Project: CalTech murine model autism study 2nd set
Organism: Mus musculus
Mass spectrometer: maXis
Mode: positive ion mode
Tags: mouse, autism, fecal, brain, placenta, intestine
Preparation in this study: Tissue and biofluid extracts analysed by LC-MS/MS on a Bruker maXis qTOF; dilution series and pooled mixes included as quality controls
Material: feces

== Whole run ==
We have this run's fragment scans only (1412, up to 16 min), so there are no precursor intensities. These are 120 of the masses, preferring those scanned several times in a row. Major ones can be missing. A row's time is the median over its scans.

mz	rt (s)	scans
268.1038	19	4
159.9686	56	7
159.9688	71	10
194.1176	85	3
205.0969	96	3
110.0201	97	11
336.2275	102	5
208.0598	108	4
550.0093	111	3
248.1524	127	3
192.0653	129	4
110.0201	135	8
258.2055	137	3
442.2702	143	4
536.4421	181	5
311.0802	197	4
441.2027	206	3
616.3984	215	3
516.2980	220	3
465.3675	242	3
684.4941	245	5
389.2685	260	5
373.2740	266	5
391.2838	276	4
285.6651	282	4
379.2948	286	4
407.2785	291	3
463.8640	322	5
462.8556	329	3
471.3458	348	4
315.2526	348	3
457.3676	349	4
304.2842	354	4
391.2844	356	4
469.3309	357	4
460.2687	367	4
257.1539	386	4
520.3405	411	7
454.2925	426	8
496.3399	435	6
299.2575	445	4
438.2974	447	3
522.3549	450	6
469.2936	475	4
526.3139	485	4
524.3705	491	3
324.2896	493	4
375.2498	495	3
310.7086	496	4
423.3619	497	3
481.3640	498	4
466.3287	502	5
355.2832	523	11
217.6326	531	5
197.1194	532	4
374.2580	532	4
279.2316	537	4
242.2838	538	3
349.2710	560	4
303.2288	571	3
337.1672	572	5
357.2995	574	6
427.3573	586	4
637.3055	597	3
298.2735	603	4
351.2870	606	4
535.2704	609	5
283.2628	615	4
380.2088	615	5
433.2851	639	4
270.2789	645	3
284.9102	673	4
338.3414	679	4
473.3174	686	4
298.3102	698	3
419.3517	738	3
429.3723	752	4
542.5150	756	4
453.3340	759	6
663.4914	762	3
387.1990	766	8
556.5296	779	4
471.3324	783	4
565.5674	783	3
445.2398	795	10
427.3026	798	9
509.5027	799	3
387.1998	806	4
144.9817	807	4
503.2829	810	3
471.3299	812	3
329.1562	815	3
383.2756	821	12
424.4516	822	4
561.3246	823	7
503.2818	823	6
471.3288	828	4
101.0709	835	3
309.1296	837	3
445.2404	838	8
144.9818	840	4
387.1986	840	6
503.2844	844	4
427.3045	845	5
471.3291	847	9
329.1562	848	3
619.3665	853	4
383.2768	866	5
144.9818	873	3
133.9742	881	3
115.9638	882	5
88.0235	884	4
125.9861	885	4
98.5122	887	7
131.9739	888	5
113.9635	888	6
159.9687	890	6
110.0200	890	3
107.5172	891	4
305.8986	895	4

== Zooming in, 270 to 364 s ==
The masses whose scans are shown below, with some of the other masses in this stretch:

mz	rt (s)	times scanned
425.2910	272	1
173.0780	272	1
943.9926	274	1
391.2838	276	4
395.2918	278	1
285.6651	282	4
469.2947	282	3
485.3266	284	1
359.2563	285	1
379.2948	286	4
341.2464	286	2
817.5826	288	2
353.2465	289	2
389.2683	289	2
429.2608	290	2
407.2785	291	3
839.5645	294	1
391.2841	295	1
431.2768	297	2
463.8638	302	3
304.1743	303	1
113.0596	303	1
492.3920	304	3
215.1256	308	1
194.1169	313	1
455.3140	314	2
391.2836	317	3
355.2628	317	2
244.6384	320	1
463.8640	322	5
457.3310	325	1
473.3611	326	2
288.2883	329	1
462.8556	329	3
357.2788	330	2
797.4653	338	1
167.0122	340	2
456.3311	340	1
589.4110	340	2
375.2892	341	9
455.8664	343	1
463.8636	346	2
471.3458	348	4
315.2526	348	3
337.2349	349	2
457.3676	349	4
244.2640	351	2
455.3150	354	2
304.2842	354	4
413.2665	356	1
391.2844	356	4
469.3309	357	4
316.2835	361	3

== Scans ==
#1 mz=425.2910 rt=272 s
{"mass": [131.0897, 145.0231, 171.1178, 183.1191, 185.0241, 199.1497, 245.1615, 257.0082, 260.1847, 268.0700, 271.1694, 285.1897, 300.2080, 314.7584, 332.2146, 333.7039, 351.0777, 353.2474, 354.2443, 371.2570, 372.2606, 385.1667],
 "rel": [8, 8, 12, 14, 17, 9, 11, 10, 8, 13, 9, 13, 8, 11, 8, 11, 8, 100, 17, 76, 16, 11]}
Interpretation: Ion formula C24H41O6+; adduct and structure open.
Annotated peaks:
- 371.2570 C24H35O3+ loss of 3 H2O
- 353.2474 C24H33O2+
- 199.1497 C15H19+
- 171.1178 C13H15+

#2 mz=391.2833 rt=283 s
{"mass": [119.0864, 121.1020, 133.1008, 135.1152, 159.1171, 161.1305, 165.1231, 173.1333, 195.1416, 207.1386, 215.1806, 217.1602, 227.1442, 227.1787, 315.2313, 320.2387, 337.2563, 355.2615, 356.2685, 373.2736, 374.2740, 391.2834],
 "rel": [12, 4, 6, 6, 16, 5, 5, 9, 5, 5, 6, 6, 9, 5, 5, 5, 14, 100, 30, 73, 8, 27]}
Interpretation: Ion formula C24H39O4+; adduct and structure open.
Annotated peaks:
- 391.2834 C24H39O4+ precursor
- 373.2736 C24H37O3+ loss of H2O
- 355.2615 C24H35O2+ loss of 2 H2O
- 315.2313 C21H31O2+ loss of C3H8O2
- 227.1787 C17H23+
- 217.1602 C15H21O+
- 215.1806 C16H23+
- 207.1386 C13H19O2+
- 173.1333 C13H17+
- 159.1171 C12H15+
- 133.1008 C10H13+
- 121.1020 C9H13+
- 119.0864 C9H11+

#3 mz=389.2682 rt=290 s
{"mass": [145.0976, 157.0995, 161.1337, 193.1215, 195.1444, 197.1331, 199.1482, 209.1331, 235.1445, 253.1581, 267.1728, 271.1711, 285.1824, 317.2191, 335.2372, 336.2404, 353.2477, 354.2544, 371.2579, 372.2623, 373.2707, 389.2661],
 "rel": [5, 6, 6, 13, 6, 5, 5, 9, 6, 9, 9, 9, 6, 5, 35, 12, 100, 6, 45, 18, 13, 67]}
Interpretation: Ion formula C24H37O4+; adduct and structure open. Likely class: Steroids and steroid derivatives.
Annotated peaks:
- 389.2661 C24H37O4+ precursor
- 371.2579 C24H35O3+ loss of H2O
- 353.2477 C24H33O2+ loss of 2 H2O
- 335.2372 C24H31O+ loss of 3 H2O
- 271.1711 C18H23O2+
- 209.1331 C16H17+
- 199.1482 C15H19+
- 197.1331 C15H17+
- 193.1215 C12H17O2+
- 161.1337 C12H17+

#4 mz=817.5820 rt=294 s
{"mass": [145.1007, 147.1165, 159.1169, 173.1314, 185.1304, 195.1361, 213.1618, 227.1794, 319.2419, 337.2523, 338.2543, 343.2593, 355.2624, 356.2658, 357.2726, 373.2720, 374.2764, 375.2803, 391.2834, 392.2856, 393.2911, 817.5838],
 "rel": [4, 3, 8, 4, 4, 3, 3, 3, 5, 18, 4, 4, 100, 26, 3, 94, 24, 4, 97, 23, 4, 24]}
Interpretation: Ion formula C48H81O10+; adduct and structure open.
Annotated peaks:
- 817.5838 C48H81O10+ precursor
- 391.2834 C24H39O4+
- 373.2720 C24H37O3+
- 355.2624 C24H35O2+
- 337.2523 C24H33O+
- 319.2419 C24H31+
- 173.1314 C13H17+
- 159.1169 C12H15+

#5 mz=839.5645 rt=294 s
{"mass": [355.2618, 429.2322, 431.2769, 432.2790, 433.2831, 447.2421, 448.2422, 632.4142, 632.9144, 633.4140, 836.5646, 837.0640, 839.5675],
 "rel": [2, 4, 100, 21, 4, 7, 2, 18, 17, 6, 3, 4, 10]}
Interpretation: Ion formula C48H80NaO10+; adduct and structure open.
Annotated peaks:
- 839.5675 C48H80NaO10+ precursor
- 633.4140 C38H58NaO6+
- 447.2421 C25H35O7+

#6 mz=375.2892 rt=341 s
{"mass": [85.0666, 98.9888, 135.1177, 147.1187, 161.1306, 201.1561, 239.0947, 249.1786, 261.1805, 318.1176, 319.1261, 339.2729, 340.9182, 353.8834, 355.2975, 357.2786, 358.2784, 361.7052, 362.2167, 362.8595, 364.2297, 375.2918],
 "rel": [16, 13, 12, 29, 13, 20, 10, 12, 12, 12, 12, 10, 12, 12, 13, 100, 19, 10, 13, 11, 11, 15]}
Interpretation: Ion formula C24H39O3+; adduct and structure open. Much of the strong signal is not assigned to this ion.

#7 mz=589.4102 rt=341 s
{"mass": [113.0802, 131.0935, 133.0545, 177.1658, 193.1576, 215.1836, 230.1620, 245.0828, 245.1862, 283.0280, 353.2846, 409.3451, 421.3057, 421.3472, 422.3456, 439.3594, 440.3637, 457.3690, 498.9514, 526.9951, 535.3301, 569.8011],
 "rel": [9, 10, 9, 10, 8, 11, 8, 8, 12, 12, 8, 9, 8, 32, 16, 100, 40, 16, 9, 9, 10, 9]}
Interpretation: Ion formula C35H57O7+; adduct and structure open.
Annotated peaks:
- 457.3690 C30H49O3+
- 439.3594 C30H47O2+
- 421.3472 C30H45O+
- 409.3451 C29H45O+
- 353.2846 C25H37O+
- 245.0828 C14H13O4+
- 193.1576 C13H21O+

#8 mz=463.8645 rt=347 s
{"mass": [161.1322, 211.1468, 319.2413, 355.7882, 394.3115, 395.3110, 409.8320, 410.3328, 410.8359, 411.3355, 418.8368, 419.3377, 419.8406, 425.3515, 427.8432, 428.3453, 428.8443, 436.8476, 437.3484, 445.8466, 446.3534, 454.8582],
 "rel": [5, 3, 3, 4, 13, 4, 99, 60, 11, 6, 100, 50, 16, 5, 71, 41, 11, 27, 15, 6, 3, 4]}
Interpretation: Neutral losses: 2 H2O to 427.8432, 3 H2O to 409.8320. Formula: undetermined. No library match.

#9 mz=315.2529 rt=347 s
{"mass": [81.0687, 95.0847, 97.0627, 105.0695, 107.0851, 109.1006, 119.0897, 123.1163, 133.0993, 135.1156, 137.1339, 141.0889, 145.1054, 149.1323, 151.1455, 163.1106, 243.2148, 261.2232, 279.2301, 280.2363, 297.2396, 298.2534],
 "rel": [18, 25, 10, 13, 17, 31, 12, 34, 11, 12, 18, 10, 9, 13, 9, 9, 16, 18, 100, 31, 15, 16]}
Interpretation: Ion formula C18H35O4+; adduct and structure open. A better scan would help confirm this.

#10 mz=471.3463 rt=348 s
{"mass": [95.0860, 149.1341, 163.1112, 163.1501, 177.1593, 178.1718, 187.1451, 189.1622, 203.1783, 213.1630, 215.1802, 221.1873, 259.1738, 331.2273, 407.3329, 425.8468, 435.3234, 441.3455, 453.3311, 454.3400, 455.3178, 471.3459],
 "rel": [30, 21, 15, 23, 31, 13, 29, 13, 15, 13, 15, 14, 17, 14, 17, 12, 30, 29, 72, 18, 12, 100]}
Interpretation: Ion formula C30H47O4+; adduct and structure open.

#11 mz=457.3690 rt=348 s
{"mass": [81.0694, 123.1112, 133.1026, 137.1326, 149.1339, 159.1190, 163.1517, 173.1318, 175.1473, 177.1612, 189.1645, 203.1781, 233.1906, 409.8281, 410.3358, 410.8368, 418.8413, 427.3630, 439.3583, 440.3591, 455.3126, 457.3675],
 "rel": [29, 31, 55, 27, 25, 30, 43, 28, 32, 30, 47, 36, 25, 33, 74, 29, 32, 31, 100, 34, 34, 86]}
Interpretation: Ion formula C30H49O3+; adduct and structure open. Much of the strong signal is not assigned to this ion.

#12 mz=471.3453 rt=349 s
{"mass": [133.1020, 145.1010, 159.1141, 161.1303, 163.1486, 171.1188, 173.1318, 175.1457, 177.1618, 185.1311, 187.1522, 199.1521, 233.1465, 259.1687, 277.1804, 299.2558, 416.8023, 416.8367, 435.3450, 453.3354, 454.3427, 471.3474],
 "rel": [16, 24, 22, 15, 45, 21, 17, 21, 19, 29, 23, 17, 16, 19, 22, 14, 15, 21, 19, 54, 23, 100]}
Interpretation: Ion formula C30H47O4+; adduct and structure open.

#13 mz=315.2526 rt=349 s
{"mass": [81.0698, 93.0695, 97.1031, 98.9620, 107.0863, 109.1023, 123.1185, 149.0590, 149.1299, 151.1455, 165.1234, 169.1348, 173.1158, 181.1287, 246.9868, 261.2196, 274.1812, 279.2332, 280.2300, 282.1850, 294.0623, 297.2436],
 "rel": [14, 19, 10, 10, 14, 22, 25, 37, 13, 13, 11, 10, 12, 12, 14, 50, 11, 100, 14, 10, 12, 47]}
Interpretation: Ion formula C18H35O4+; adduct and structure open.

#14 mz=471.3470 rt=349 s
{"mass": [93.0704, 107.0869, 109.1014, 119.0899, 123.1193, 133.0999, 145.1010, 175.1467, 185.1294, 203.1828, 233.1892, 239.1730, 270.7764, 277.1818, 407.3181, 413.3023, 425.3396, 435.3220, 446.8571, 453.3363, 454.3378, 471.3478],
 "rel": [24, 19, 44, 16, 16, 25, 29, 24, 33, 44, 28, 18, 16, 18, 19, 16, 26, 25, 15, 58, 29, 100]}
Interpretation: Ion formula C30H47O4+; adduct and structure open.

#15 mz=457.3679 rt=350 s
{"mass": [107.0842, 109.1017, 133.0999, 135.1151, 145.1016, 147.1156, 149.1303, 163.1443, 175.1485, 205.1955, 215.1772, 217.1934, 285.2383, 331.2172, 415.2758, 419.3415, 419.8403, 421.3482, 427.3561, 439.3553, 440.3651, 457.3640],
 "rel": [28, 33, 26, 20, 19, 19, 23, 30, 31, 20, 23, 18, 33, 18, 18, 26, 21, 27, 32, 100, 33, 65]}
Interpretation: Neutral losses: H2O to 439.3553, CH2O to 427.3561, 2 H2O to 421.3482. Fragments with one fitting formula: 145.1016 C11H13+, 109.1017 C8H13+. Formula: undetermined. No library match.

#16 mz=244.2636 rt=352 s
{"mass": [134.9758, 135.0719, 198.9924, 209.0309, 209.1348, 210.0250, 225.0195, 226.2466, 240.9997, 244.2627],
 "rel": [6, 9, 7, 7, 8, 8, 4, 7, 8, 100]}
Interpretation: Tentative composition C15H34NO+.

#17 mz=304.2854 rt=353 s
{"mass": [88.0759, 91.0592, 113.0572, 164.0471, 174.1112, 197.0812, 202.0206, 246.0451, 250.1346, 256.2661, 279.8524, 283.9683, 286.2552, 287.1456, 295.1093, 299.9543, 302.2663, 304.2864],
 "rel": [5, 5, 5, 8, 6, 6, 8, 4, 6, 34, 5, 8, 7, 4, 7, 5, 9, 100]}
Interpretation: Tentative composition C17H38NO3+.

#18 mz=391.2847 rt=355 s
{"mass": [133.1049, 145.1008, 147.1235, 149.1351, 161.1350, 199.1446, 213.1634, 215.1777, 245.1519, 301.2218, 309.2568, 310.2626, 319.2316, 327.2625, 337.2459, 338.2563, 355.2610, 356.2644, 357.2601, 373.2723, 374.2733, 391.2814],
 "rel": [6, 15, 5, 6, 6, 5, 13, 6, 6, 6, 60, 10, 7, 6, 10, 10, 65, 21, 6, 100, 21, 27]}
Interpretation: Ion formula C24H39O4+; adduct and structure open. A better scan would help confirm this.
Annotated peaks:
- 391.2814 C24H39O4+ precursor
- 373.2723 C24H37O3+ loss of H2O
- 355.2610 C24H35O2+ loss of 2 H2O
- 309.2568 C23H33+
- 213.1634 C16H21+
- 145.1008 C11H13+
Ranked candidates for C24H38O4 [M+H]+:
- 12-Ketolithocholic acid, CC(CCC(=O)O)C1CCC2C3CCC4CC(O)CCC4(C)C3CC(=O)C12C: 0.14
- 3a,7k-chenodeoxy-cholic-acid, CC(CCC(=O)O)C1CCC2C3C(=O)CC4CC(O)CCC4(C)C3CCC12C: 0.05
- 3beta-Hydroxy-11-oxo-5beta-cholan-24-oic Acid, CC(CCC(=O)O)C1CCC2C3CCC4CC(O)CCC4(C)C3C(=O)CC12C: 0.05
- CC(CCC(=O)O)C1CCC2C3CC(=O)C4CC(O)CCC4(C)C3CCC12C: 0.03
- something else: 0.73

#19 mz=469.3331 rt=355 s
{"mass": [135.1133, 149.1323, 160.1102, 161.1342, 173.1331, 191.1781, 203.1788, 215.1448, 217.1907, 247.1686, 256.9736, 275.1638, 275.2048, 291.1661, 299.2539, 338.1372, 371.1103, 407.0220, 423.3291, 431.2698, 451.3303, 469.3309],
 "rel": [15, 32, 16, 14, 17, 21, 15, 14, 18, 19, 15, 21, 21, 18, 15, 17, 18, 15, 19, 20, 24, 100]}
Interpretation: Tentative composition C30H45O4+. Much of the strong signal is not assigned to this ion.

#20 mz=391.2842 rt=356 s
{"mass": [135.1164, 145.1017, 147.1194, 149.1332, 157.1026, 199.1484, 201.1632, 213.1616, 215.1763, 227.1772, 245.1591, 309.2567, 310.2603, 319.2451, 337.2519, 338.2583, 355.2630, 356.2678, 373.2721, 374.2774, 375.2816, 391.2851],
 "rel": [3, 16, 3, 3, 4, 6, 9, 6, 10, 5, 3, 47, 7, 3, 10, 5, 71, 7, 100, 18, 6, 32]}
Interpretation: Tentative: 12-Ketolithocholic acid (C24H38O4, [M+H]+), CC(CCC(=O)O)C1CCC2C3CCC4CC(O)CCC4(C)C3CC(=O)C12C, or a close isomer.
Annotated peaks:
- 391.2851 C24H39O4+ precursor
- 373.2721 C24H37O3+ loss of H2O
- 355.2630 C24H35O2+ loss of 2 H2O
- 337.2519 C24H33O+ loss of 3 H2O
- 319.2451 C24H31+
- 309.2567 C23H33+
- 201.1632 C15H21+
- 199.1484 C15H19+
- 149.1332 C11H17+
- 145.1017 C11H13+

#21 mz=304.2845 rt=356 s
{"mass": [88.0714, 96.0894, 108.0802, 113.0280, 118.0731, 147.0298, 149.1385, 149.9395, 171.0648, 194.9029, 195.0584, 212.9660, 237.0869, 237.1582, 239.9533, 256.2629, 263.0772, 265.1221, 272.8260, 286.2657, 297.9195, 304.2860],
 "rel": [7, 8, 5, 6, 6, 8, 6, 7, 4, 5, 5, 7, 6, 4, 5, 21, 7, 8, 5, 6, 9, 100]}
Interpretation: Tentative composition C17H38NO3+. A better scan would help confirm this.

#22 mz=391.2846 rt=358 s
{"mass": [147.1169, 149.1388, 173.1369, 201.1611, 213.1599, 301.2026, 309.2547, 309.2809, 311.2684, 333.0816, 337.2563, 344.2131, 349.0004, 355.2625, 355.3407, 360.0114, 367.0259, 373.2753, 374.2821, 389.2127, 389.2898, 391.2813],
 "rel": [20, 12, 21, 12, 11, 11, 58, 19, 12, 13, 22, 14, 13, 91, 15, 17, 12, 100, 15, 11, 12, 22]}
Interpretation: Ion formula C24H39O4+; adduct and structure open.

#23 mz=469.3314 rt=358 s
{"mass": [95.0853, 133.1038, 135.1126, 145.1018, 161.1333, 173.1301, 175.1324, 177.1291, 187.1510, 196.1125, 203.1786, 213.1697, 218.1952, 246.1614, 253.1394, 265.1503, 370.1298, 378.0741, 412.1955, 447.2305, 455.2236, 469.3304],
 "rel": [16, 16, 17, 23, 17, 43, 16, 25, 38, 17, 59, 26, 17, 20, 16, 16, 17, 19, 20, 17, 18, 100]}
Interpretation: Tentative composition C30H45O4+. Much of the strong signal is not assigned to this ion.

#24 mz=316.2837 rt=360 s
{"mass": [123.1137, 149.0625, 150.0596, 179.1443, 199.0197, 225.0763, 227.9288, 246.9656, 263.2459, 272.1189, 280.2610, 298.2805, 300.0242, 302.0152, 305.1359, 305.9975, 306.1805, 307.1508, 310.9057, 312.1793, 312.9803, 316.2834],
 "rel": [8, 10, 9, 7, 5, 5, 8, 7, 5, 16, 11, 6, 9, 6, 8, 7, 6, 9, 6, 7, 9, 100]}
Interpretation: Ion formula C18H38NO3+; adduct and structure open. A better scan would help confirm this.

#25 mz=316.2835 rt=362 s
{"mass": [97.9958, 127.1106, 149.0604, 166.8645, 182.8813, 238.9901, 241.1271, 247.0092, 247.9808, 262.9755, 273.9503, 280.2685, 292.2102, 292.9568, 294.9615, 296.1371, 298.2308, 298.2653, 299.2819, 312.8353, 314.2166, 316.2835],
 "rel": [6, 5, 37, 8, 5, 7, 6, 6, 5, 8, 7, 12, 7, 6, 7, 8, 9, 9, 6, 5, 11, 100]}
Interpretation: Ion formula C18H38NO3+; adduct and structure open. A better scan would help confirm this.

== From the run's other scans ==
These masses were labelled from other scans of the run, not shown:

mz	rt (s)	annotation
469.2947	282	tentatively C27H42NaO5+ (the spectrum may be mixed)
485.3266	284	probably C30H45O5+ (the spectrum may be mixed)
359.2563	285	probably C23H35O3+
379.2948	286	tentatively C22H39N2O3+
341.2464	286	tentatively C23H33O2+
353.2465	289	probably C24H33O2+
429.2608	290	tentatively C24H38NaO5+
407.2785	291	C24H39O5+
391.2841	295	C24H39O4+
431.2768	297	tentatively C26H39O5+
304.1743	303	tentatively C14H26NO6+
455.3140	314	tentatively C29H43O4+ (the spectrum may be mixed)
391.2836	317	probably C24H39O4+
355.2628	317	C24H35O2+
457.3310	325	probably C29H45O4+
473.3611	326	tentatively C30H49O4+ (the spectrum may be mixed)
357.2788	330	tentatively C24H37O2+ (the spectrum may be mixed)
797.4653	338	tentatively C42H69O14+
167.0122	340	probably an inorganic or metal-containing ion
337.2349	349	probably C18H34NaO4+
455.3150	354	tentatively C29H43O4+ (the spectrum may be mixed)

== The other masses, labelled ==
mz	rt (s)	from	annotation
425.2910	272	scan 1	C24H41O6+
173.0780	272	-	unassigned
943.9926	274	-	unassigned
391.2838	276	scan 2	C24H39O4+
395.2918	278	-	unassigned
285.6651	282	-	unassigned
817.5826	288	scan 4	C48H81O10+
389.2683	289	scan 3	C24H37O4+
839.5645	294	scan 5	C48H80NaO10+
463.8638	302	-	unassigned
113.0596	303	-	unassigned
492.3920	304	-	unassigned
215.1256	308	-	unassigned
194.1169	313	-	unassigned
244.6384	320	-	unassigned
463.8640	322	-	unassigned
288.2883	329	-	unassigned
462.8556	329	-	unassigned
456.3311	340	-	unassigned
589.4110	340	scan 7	C35H57O7+
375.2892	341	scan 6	probably C24H39O3+ (the spectrum may be mixed)
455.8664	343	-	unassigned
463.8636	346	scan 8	unassigned
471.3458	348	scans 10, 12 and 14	probably C30H47O4+
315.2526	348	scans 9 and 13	probably C18H35O4+
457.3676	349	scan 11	probably C30H49O3+ (the spectrum may be mixed)
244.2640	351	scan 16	tentatively C15H34NO+
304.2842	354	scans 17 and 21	tentatively C17H38NO3+
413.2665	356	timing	probably [M+Na]+ of the molecule that gives 391.2844 (tentatively 12-Ketolithocholic acid or an isomer)
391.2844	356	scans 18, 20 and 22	tentatively 12-Ketolithocholic acid or an isomer, C24H38O4 [M+H]+
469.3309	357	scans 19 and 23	tentatively C30H45O4+ (the spectrum may be mixed)
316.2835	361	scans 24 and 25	probably C18H38NO3+

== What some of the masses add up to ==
- At 356 s, 2 masses probably come from one molecule, tentatively 12-Ketolithocholic acid or an isomer (C24H38O4): 391.2844 [M+H]+ and 413.2665 [M+Na]+.